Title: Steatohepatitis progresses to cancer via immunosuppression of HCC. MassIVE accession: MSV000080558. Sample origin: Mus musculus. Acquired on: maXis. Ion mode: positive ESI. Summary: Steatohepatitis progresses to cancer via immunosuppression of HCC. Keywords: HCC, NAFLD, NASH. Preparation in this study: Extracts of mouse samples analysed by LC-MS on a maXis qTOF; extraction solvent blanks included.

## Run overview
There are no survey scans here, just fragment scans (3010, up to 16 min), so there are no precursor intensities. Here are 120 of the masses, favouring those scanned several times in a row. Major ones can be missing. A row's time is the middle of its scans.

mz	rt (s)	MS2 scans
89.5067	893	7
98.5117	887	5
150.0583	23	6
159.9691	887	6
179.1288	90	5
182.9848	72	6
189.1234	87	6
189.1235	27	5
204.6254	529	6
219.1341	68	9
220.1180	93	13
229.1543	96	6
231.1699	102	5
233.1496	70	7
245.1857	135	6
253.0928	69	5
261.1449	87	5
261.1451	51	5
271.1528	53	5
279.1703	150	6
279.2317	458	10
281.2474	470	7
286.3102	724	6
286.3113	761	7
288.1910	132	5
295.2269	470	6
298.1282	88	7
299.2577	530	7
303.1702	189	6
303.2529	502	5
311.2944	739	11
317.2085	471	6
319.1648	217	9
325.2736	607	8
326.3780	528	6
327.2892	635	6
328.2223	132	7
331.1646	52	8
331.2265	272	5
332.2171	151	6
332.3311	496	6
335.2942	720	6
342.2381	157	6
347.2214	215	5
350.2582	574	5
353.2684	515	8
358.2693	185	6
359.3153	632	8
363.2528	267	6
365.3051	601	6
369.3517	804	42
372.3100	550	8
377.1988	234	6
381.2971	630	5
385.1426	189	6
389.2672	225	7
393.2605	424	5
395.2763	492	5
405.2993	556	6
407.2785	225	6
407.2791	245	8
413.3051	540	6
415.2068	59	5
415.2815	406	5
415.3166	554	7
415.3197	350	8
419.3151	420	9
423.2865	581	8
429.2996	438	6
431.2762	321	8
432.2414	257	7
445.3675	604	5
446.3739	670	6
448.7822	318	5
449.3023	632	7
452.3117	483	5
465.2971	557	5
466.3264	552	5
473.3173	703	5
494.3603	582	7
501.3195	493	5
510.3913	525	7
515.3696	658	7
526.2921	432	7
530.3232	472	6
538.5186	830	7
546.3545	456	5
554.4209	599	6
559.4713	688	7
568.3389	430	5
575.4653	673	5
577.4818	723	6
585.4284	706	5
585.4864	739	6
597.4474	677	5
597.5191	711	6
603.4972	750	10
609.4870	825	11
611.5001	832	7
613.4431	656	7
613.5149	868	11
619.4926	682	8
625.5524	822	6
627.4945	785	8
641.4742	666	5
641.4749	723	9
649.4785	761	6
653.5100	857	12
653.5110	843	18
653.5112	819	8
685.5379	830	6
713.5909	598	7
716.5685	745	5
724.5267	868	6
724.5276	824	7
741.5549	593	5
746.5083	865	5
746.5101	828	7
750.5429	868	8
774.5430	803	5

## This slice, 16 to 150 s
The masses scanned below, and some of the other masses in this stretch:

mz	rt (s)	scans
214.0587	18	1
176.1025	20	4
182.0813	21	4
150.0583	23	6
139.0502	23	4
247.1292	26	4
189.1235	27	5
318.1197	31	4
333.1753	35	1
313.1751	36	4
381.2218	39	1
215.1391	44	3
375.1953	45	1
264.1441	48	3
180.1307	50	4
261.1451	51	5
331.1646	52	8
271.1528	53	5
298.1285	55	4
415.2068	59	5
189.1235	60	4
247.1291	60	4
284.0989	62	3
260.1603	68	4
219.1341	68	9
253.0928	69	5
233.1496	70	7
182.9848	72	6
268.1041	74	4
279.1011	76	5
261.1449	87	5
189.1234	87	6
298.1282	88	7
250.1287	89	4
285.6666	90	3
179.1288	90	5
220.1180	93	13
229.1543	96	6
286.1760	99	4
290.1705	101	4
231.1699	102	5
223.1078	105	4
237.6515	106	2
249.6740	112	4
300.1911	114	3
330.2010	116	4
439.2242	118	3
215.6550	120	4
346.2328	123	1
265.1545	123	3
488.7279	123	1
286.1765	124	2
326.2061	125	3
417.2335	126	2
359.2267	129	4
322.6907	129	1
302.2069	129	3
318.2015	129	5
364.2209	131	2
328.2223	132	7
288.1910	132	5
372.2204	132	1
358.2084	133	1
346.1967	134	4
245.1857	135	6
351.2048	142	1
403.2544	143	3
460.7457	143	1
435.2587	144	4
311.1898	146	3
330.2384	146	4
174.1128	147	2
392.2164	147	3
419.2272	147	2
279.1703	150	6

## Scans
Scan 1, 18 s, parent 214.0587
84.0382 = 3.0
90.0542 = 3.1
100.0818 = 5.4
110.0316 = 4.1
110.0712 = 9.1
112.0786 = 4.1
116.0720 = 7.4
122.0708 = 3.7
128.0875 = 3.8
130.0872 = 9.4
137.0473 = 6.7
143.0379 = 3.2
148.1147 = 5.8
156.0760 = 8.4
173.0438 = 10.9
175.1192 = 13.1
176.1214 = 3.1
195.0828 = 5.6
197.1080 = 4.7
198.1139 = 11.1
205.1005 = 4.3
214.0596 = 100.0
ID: The ion is C6H13KN3O3+. Another ion of the same compound would help confirm this.

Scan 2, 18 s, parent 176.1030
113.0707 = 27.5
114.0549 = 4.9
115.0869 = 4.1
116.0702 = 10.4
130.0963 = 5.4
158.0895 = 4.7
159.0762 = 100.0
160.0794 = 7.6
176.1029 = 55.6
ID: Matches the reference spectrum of Citrulline. Formula C6H13N3O3, ion [M+H]+, structure NC(=O)NCCCC(N)C(=O)O.
Fragment ions: 176.1029 = C6H14N3O3+ precursor | 159.0762 = C6H11N2O3+ (loss of NH3) | 116.0702 = C5H10NO2+ (piece *CCCC(N)C(=O)O) | 115.0869 = C5H11N2O+ (loss of CH3NO2) | 114.0549 = C5H8NO2+ (loss of CH6N2O) | 113.0707 = C5H9N2O+ (loss of CH5NO2)

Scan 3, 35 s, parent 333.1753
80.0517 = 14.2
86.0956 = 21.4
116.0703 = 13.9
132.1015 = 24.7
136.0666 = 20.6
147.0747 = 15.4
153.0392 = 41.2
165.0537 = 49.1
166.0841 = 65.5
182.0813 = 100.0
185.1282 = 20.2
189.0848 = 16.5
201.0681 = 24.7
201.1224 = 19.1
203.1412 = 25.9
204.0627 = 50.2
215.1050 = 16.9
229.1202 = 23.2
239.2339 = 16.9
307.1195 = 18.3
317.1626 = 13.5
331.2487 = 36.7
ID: Fragments with one fitting formula: 132.1015 C6H14NO2+, 116.0703 C5H10NO2+. No formula scored well. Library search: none.

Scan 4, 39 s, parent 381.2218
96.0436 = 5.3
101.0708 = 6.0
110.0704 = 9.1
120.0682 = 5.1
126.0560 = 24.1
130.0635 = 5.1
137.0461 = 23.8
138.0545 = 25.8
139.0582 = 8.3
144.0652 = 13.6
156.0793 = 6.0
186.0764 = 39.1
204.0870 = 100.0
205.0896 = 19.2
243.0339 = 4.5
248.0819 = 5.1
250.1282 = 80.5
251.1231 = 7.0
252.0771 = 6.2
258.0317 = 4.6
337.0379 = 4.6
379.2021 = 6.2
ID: Fragments with one fitting formula: 144.0652 C6H10NO3+, 101.0708 C4H9N2O+. No formula scored well. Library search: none.

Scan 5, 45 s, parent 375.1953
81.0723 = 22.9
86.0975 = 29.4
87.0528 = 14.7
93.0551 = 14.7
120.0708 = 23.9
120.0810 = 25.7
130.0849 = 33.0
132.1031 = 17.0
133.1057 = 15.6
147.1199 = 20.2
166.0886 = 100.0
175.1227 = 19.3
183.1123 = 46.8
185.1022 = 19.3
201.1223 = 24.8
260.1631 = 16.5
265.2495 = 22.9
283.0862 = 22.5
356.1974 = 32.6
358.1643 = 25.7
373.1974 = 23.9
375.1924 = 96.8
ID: Fragments with one fitting formula: 120.0810 C8H10N+, 93.0551 C3H9O3+. Commonly read as 120.0810 (phenylalanine immonium), though other structures fit. No formula scored well. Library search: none.

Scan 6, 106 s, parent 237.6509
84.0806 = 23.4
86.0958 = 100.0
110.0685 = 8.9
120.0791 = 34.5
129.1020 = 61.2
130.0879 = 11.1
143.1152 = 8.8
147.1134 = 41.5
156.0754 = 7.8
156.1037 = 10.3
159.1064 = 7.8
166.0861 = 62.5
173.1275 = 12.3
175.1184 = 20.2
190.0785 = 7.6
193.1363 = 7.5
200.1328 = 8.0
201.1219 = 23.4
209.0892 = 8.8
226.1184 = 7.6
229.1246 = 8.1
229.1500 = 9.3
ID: No formula scored well. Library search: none.

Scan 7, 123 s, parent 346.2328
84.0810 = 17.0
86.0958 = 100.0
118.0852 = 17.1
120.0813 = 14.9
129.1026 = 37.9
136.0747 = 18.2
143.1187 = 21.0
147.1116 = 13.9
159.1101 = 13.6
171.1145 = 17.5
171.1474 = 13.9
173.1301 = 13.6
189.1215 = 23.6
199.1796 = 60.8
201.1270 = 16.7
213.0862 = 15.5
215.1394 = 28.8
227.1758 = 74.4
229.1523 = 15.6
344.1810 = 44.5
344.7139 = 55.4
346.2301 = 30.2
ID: C16H32N3O5+; most likely C16H31N3O5 as [M+H]+. No structure assigned. This scan alone may not settle the call.
Fragment ions: 346.2301 = C16H32N3O5+ precursor | 227.1758 = C12H23N2O2+ | 215.1394 = C10H19N2O3+ | 201.1270 = C14H17O+ | 199.1796 = C11H23N2O+ | 143.1187 = C7H15N2O+ | 136.0747 = C8H10NO+ | 129.1026 = C6H13N2O+ | 120.0813 = C8H10N+ | 118.0852 = C5H12NO2+ | 86.0958 = C5H12N+ | 84.0810 = C5H10N+

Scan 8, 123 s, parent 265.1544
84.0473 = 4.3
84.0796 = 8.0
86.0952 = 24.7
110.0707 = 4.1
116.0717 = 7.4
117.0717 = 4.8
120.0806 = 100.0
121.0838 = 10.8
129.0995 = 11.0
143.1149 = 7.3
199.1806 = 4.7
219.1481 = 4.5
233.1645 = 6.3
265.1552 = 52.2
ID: C14H21N2O3+; most likely C14H20N2O3 as [M+H]+. No structure assigned. Class: Carboxylic acids and derivatives. This scan alone may not settle the call.
Fragment ions: 265.1552 = C14H21N2O3+ precursor | 219.1481 = C13H19N2O+ (loss of CH2O2) | 120.0806 = C8H10N+

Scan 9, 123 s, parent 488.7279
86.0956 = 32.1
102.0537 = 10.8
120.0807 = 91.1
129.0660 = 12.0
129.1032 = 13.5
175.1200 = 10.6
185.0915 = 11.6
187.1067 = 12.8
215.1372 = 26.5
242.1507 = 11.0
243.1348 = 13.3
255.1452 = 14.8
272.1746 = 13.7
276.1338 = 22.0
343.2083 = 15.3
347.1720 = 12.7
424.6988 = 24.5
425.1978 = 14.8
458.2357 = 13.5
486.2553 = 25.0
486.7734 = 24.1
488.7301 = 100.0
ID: Fragments with one fitting formula: 129.0660 C5H9N2O2+, 120.0807 C8H10N+. Commonly read as 120.0807 (phenylalanine immonium), though other structures fit. No formula scored well. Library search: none.

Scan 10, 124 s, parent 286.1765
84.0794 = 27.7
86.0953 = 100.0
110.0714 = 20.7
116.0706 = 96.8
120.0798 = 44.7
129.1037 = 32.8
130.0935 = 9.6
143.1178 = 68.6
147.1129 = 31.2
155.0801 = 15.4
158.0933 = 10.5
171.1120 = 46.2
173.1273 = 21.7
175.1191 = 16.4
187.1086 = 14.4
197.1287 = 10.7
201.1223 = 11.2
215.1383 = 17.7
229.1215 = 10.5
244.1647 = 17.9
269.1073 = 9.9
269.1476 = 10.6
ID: C13H24N3O4+; most likely C13H23N3O4 as [M+H]+. No structure assigned.
Fragment ions: 244.1647 = C11H22N3O3+ (loss of C2H2O) | 215.1383 = C10H19N2O3+ (loss of C3H5NO) | 201.1223 = C9H17N2O3+ (loss of C4H7NO) | 197.1287 = C10H17N2O2+ (loss of C3H7NO2) | 173.1273 = C8H17N2O2+ | 171.1120 = C8H15N2O2+ | 147.1129 = C6H15N2O2+ | 143.1178 = C7H15N2O+ | 120.0798 = C8H10N+ | 116.0706 = C5H10NO2+ | 110.0714 = C5H8N3+
Candidates for C13H23N3O4 [M+H]+, with the chance of each: CC(C)CC(N)C(=O)NCC(=O)N1CCCC1C(=O)O (21%) | Gly-Leu-Pro, CC(C)CC(NC(=O)CN)C(=O)N1CCCC1C(=O)O (10%) | Gly-Ile-Pro, CCC(C)C(NC(=O)CN)C(=O)N1CCCC1C(=O)O (5%) | Ile-Gly-Pro, CCC(C)C(N)C(=O)NCC(=O)N1CCCC1C(=O)O (4%) | Ala-Val-Pro, CC(N)C(=O)NC(C(=O)N1CCCC1C(=O)O)C(C)C (3%) | not listed (57%)

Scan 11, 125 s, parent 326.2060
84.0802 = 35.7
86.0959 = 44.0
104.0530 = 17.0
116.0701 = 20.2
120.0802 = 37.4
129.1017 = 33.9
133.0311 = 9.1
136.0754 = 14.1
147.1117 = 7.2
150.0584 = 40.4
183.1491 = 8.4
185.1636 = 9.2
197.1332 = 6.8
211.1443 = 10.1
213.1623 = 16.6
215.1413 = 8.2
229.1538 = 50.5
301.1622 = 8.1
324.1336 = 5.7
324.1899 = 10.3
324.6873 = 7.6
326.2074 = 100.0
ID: C16H28N3O4+; most likely C16H27N3O4 as [M+H]+. No structure assigned. This scan alone may not settle the call.
Fragment ions: 326.2074 = C16H28N3O4+ precursor | 229.1538 = C11H21N2O3+ (loss of C5H7NO) | 215.1413 = C13H17N3+• | 211.1443 = C11H19N2O2+ | 197.1332 = C15H17+ | 183.1491 = C10H19N2O+ | 147.1117 = C6H15N2O2+ | 136.0754 = C8H10NO+ | 129.1017 = C6H13N2O+ | 120.0802 = C8H10N+ | 116.0701 = C5H10NO2+ | 86.0959 = C5H12N+ | 84.0802 = C5H10N+
Candidates for C16H27N3O4 [M+H]+, with the chance of each: Ile-Pro-Pro, CCC(C)C(N)C(=O)N1CCCC1C(=O)N1CCCC1C(=O)O (31%) | Leu-Pro-Pro, CC(C)CC(N)C(=O)N1CCCC1C(=O)N1CCCC1C(=O)O (29%) | not listed (40%)

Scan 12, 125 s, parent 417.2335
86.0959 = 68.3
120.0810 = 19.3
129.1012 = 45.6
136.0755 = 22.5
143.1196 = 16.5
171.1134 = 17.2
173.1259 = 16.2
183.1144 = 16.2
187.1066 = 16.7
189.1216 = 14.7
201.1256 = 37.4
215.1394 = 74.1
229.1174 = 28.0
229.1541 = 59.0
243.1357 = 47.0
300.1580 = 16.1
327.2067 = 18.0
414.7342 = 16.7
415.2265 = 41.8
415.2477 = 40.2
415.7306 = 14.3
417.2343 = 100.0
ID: C18H33N4O7+; most likely C18H32N4O7 as [M+H]+. No structure assigned.
Fragment ions: 417.2343 = C18H33N4O7+ precursor | 300.1580 = C16H20N4O2+• | 229.1541 = C11H21N2O3+ | 229.1174 = C10H17N2O4+ | 215.1394 = C10H19N2O3+ | 201.1256 = C12H15N3+• | 187.1066 = C8H15N2O3+ | 171.1134 = C8H15N2O2+ | 136.0755 = C8H10NO+ | 129.1012 = C6H13N2O+ | 120.0810 = C8H10N+ | 86.0959 = C5H12N+

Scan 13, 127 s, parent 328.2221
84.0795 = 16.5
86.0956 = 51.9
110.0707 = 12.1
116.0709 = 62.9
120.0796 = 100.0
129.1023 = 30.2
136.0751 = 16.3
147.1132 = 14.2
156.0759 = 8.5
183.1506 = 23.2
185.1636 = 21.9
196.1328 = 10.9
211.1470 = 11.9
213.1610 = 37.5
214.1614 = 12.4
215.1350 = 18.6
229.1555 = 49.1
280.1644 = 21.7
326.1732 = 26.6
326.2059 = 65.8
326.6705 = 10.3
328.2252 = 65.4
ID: Fragments with one fitting formula: 147.1132 C6H15N2O2+, 129.1023 C6H13N2O+, 116.0709 C5H10NO2+, 110.0707 C5H8N3+. No formula scored well. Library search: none.

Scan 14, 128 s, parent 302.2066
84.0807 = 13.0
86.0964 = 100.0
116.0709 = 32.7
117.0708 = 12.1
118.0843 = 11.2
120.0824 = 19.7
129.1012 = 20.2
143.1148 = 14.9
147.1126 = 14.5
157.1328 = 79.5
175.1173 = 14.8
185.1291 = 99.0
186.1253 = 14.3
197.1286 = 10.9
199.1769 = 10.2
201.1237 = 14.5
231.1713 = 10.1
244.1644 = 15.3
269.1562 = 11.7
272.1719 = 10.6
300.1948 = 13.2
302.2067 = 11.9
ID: C14H28N3O4+; most likely C14H27N3O4 as [M+H]+. No structure assigned.
Fragment ions: 302.2067 = C14H28N3O4+ precursor | 244.1644 = C11H22N3O3+ (loss of C3H6O) | 201.1237 = C9H17N2O3+ | 197.1286 = C10H17N2O2+ | 185.1291 = C9H17N2O2+ | 157.1328 = C8H17N2O+ | 147.1126 = C6H15N2O2+ | 129.1012 = C6H13N2O+ | 116.0709 = C5H10NO2+ | 86.0964 = C5H12N+ | 84.0807 = C5H10N+
Candidates for C14H27N3O4 [M+H]+, with the chance of each: Ala-Ile-Val, CCC(C)C(NC(=O)C(C)N)C(=O)NC(C(=O)O)C(C)C (6%) | Ala-Leu-Val, CC(C)CC(NC(=O)C(C)N)C(=O)NC(C(=O)O)C(C)C (4%) | not listed (90%)

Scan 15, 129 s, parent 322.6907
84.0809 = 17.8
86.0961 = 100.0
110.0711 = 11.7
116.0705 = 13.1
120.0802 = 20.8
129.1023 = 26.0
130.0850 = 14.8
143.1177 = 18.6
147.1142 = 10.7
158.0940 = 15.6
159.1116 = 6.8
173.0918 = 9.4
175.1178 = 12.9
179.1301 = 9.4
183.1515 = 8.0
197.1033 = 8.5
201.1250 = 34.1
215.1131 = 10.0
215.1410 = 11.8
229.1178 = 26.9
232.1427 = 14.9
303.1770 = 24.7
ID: Fragments with one fitting formula: 120.0802 C8H10N+, 116.0705 C5H10NO2+, 110.0711 C5H8N3+, 86.0961 C5H12N+, 84.0809 C5H10N+. Commonly read as 120.0802 (phenylalanine immonium), 86.0961 (leucine or isoleucine immonium), 84.0809 (lysine or pipecolate immonium), though other structures fit. No formula scored well. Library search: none.

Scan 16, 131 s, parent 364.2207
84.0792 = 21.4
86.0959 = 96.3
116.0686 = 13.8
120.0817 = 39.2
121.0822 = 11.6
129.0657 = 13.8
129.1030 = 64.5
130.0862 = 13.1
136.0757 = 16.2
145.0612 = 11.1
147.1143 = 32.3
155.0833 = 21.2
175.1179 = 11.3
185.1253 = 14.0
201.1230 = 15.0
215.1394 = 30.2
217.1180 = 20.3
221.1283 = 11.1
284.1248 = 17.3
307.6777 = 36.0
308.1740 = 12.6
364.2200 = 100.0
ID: Fragments with one fitting formula: 136.0757 C8H10NO+, 130.0862 C6H12NO2+, 129.0657 C5H9N2O2+, 86.0959 C5H12N+. Commonly read as 136.0757 (tyrosine immonium), 86.0959 (leucine or isoleucine immonium), though other structures fit. No formula scored well. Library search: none.

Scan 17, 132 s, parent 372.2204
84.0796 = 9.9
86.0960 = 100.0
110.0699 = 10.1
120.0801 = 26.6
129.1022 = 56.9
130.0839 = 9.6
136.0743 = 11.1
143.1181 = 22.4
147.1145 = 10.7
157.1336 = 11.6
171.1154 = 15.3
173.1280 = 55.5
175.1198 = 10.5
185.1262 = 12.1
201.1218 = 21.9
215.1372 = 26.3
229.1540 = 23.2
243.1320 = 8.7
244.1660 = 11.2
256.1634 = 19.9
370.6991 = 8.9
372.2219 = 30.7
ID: Fragments with one fitting formula: 157.1336 C8H17N2O+, 143.1181 C7H15N2O+, 129.1022 C6H13N2O+, 120.0801 C8H10N+, 86.0960 C5H12N+. Commonly read as 120.0801 (phenylalanine immonium), 86.0960 (leucine or isoleucine immonium), though other structures fit. No formula scored well. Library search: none.

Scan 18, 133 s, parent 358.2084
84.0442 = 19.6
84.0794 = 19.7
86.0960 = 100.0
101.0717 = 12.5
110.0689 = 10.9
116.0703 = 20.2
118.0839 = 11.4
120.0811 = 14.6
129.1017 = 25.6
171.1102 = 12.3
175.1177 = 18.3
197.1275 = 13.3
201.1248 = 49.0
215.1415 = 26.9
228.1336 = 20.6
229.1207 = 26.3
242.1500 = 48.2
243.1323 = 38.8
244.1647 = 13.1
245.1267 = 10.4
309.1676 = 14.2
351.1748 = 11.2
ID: Fragments with one fitting formula: 120.0811 C8H10N+, 116.0703 C5H10NO2+, 86.0960 C5H12N+, 84.0442 C4H6NO+. Commonly read as 86.0960 (leucine or isoleucine immonium), 84.0442 (glutamate or glutamine fragment), though other structures fit. No formula scored well. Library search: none.

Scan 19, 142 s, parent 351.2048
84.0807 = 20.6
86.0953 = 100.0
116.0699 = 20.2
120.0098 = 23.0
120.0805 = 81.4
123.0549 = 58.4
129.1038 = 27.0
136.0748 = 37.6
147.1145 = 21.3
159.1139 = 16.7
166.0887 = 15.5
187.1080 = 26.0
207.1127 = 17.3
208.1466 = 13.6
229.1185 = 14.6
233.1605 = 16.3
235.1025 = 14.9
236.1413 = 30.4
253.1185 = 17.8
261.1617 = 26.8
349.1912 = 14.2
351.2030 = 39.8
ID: Fragments with one fitting formula: 123.0549 C6H7N2O+, 120.0805 C8H10N+, 116.0699 C5H10NO2+, 84.0807 C5H10N+. Commonly read as 120.0805 (phenylalanine immonium), 84.0807 (lysine or pipecolate immonium), though other structures fit. No formula scored well. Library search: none.

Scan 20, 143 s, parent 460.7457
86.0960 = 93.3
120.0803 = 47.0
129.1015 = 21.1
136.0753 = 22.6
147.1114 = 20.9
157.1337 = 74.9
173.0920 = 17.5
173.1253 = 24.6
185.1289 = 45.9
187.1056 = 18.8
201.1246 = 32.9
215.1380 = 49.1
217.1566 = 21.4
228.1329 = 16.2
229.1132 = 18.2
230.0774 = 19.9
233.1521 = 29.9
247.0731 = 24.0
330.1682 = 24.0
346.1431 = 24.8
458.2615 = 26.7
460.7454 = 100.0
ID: Fragments with one fitting formula: 173.0920 C7H13N2O3+, 157.1337 C8H17N2O+, 136.0753 C8H10NO+, 120.0803 C8H10N+, 86.0960 C5H12N+. Commonly read as 136.0753 (tyrosine immonium), 120.0803 (phenylalanine immonium), 86.0960 (leucine or isoleucine immonium), though other structures fit. No formula scored well. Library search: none.

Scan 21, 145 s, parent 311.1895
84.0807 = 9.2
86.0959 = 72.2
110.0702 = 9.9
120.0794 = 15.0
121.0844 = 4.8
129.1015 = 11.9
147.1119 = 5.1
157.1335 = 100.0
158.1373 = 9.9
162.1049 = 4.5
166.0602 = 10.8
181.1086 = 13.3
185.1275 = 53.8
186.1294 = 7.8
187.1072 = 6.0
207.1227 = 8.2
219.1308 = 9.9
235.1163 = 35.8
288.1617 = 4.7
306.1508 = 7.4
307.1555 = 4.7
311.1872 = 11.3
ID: Fragments with one fitting formula: 157.1335 C8H17N2O+, 86.0959 C5H12N+, 84.0807 C5H10N+. Commonly read as 86.0959 (leucine or isoleucine immonium), though other structures fit. No formula scored well. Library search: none.

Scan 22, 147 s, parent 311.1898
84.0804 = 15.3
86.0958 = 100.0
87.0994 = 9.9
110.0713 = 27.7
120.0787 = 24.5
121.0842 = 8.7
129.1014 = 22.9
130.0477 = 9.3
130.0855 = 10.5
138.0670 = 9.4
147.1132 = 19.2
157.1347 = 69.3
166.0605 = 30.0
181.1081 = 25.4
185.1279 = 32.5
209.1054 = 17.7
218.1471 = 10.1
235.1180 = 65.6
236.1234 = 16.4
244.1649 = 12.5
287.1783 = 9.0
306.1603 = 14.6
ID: Fragments with one fitting formula: 110.0713 C5H8N3+, 86.0958 C5H12N+, 84.0804 C5H10N+. Commonly read as 110.0713 (histidine immonium), 86.0958 (leucine or isoleucine immonium), 84.0804 (lysine or pipecolate immonium), though other structures fit. No formula scored well. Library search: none.

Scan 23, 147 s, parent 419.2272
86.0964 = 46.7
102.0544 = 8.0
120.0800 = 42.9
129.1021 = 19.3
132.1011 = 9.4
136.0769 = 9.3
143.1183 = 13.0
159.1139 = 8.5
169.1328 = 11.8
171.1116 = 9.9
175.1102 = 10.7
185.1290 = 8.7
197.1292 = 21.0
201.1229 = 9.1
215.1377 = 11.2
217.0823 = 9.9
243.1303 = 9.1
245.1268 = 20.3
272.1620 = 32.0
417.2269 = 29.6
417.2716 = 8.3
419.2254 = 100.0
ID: Fragments with one fitting formula: 143.1183 C7H15N2O+, 129.1021 C6H13N2O+, 120.0800 C8H10N+, 102.0544 C4H8NO2+, 86.0964 C5H12N+. Commonly read as 120.0800 (phenylalanine immonium), 86.0964 (leucine or isoleucine immonium), though other structures fit. No formula scored well. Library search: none.

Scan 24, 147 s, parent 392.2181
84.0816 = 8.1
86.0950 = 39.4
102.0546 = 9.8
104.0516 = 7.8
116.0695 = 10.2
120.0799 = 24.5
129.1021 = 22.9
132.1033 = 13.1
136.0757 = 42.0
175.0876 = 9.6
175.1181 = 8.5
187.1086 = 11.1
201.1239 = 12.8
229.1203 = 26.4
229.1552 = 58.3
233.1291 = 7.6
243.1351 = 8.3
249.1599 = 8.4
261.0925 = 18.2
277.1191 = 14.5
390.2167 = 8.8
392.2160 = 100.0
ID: C20H30N3O5+; most likely C20H29N3O5 as [M+H]+. No structure assigned.
Fragment ions: 392.2160 = C20H30N3O5+ precursor | 277.1191 = C14H17N2O4+ | 249.1599 = C14H21N2O2+ | 233.1291 = C13H17N2O2+ | 229.1552 = C11H21N2O3+ | 229.1203 = C13H15N3O+• | 201.1239 = C9H17N2O3+ | 136.0757 = C8H10NO+ | 129.1021 = C6H13N2O+ | 120.0799 = C8H10N+ | 116.0695 = C5H10NO2+ | 102.0546 = C4H8NO2+ | 84.0816 = C5H10N+
Candidates for C20H29N3O5 [M+H]+, with the chance of each: Tyr-Pro-Ile, CCC(C)C(NC(=O)C1CCCN1C(=O)C(N)Cc1ccc(O)cc1)C(=O)O (8%) | Tyr-Pro-Leu, CC(C)CC(NC(=O)C1CCCN1C(=O)C(N)Cc1ccc(O)cc1)C(=O)O (7%) | not listed (85%)

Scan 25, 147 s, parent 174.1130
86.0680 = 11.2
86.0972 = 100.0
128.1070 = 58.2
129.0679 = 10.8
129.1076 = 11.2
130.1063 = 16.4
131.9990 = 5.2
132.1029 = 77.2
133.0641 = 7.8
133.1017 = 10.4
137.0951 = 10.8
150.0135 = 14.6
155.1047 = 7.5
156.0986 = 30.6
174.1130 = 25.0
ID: The ion is C8H16NO3+. This scan alone may not settle the call.

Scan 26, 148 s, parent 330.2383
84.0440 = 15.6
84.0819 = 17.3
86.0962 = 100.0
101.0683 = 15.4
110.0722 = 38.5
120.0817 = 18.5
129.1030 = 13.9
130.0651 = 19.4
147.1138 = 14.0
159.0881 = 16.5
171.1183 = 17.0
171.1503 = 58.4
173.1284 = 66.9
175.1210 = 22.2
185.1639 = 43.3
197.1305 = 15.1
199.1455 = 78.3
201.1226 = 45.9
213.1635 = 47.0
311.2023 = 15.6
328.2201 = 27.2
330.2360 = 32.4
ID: Best ion formula, uncertain: C16H32N3O4+.

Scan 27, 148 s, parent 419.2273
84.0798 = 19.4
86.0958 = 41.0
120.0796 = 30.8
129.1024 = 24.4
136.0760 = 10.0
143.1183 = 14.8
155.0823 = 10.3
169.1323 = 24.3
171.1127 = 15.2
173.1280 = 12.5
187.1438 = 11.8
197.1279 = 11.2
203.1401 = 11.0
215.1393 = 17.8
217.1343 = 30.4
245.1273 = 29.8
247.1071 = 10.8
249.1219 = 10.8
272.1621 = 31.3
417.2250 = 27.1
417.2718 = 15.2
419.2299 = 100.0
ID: C21H31N4O5+; most likely C21H30N4O5 as [M+H]+. No structure assigned.
Fragment ions: 419.2299 = C21H31N4O5+ precursor | 247.1071 = C13H15N2O3+ | 245.1273 = C14H17N2O2+ | 217.1343 = C13H17N2O+ | 215.1393 = C10H19N2O3+ | 197.1279 = C10H17N2O2+ | 187.1438 = C9H19N2O2+ | 173.1280 = C8H17N2O2+ | 171.1127 = C8H15N2O2+ | 155.0823 = C7H11N2O2+ | 143.1183 = C7H15N2O+ | 136.0760 = C8H10NO+ | 129.1024 = C6H13N2O+ | 86.0958 = C5H12N+ | 84.0798 = C5H10N+
Candidates for C21H30N4O5 [M+H]+, with the chance of each: CC(C)C(NC(=O)C1CCCN1C(=O)C(N)Cc1ccccc1)C(=O)NCC(=O)O (in silico) (13%) | not listed (87%)

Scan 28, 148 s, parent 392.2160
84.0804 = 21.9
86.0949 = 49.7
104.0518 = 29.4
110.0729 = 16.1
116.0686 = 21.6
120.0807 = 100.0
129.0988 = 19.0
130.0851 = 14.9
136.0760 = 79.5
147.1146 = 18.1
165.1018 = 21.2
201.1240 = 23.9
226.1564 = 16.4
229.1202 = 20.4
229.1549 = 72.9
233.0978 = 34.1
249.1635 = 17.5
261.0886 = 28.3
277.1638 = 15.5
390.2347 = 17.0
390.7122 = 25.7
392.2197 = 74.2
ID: C20H30N3O5+; most likely C20H29N3O5 as [M+H]+. No structure assigned. This scan alone may not settle the call.
Fragment ions: 392.2197 = C20H30N3O5+ precursor | 249.1635 = C19H21+ | 229.1549 = C11H21N2O3+ | 229.1202 = C13H15N3O+• | 201.1240 = C9H17N2O3+ | 165.1018 = C9H13N2O+ | 136.0760 = C8H10NO+ | 120.0807 = C8H10N+ | 84.0804 = C5H10N+
Candidates for C20H29N3O5 [M+H]+, with the chance of each: Tyr-Pro-Ile, CCC(C)C(NC(=O)C1CCCN1C(=O)C(N)Cc1ccc(O)cc1)C(=O)O (6%) | Tyr-Pro-Leu, CC(C)CC(NC(=O)C1CCCN1C(=O)C(N)Cc1ccc(O)cc1)C(=O)O (5%) | not listed (89%)

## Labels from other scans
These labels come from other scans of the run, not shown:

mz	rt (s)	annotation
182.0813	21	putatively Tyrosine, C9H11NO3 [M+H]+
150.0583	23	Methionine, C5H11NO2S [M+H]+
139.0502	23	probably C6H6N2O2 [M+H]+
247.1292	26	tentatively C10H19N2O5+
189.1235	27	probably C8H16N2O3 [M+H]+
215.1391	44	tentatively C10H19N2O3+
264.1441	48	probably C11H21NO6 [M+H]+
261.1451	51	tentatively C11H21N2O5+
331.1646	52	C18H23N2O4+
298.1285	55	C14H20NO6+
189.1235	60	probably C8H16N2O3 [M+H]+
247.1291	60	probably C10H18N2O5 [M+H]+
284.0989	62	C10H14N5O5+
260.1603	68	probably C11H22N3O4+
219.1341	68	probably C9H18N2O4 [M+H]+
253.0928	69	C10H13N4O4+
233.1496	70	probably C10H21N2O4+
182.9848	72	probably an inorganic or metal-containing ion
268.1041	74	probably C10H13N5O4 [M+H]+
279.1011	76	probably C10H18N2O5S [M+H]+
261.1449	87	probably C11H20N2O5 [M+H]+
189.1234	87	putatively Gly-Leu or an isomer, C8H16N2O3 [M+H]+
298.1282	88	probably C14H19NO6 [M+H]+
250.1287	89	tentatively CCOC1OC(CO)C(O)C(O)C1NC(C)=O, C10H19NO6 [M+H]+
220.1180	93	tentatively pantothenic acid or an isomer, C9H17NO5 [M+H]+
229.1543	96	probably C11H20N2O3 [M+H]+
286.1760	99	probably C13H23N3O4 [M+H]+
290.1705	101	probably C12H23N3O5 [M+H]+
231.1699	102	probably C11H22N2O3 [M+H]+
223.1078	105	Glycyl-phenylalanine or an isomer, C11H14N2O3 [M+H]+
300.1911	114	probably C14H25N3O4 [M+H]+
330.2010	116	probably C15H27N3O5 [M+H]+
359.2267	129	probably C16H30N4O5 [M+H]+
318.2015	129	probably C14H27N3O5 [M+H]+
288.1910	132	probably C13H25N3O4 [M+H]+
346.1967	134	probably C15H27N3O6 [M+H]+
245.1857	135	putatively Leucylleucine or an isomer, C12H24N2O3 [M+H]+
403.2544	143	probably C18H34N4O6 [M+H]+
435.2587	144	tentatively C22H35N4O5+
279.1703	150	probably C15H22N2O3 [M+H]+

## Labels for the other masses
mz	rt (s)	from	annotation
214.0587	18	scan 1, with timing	probably [M+K]+ of the molecule that gives 176.1025 (putatively Citrulline)
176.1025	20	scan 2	putatively Citrulline, C6H13N3O3 [M+H]+
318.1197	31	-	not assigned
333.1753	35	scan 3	not assigned
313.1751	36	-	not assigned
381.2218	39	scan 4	not assigned
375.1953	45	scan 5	not assigned
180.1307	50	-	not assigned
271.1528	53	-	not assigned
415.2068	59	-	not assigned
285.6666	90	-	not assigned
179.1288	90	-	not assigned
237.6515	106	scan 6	not assigned
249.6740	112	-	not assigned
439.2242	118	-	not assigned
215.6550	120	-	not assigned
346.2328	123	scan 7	probably C16H31N3O5 [M+H]+
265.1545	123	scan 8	probably C14H20N2O3 [M+H]+
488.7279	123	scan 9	not assigned
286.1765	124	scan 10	probably C13H23N3O4 [M+H]+
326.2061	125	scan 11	probably C16H27N3O4 [M+H]+
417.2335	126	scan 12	probably C18H32N4O7 [M+H]+
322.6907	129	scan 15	not assigned
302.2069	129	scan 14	probably C14H27N3O4 [M+H]+
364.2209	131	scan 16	not assigned
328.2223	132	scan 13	not assigned
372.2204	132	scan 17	not assigned
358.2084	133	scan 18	not assigned
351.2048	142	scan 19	not assigned
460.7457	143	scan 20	not assigned
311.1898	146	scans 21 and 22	not assigned
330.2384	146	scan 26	tentatively C16H32N3O4+
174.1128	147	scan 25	probably C8H16NO3+
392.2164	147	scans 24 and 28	probably C20H29N3O5 [M+H]+
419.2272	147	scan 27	probably C21H30N4O5 [M+H]+

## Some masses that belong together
- At 20 s, 2 masses probably come from one molecule, putatively Citrulline (C6H13N3O3): 176.1025 [M+H]+ and 214.0587 [M+K]+.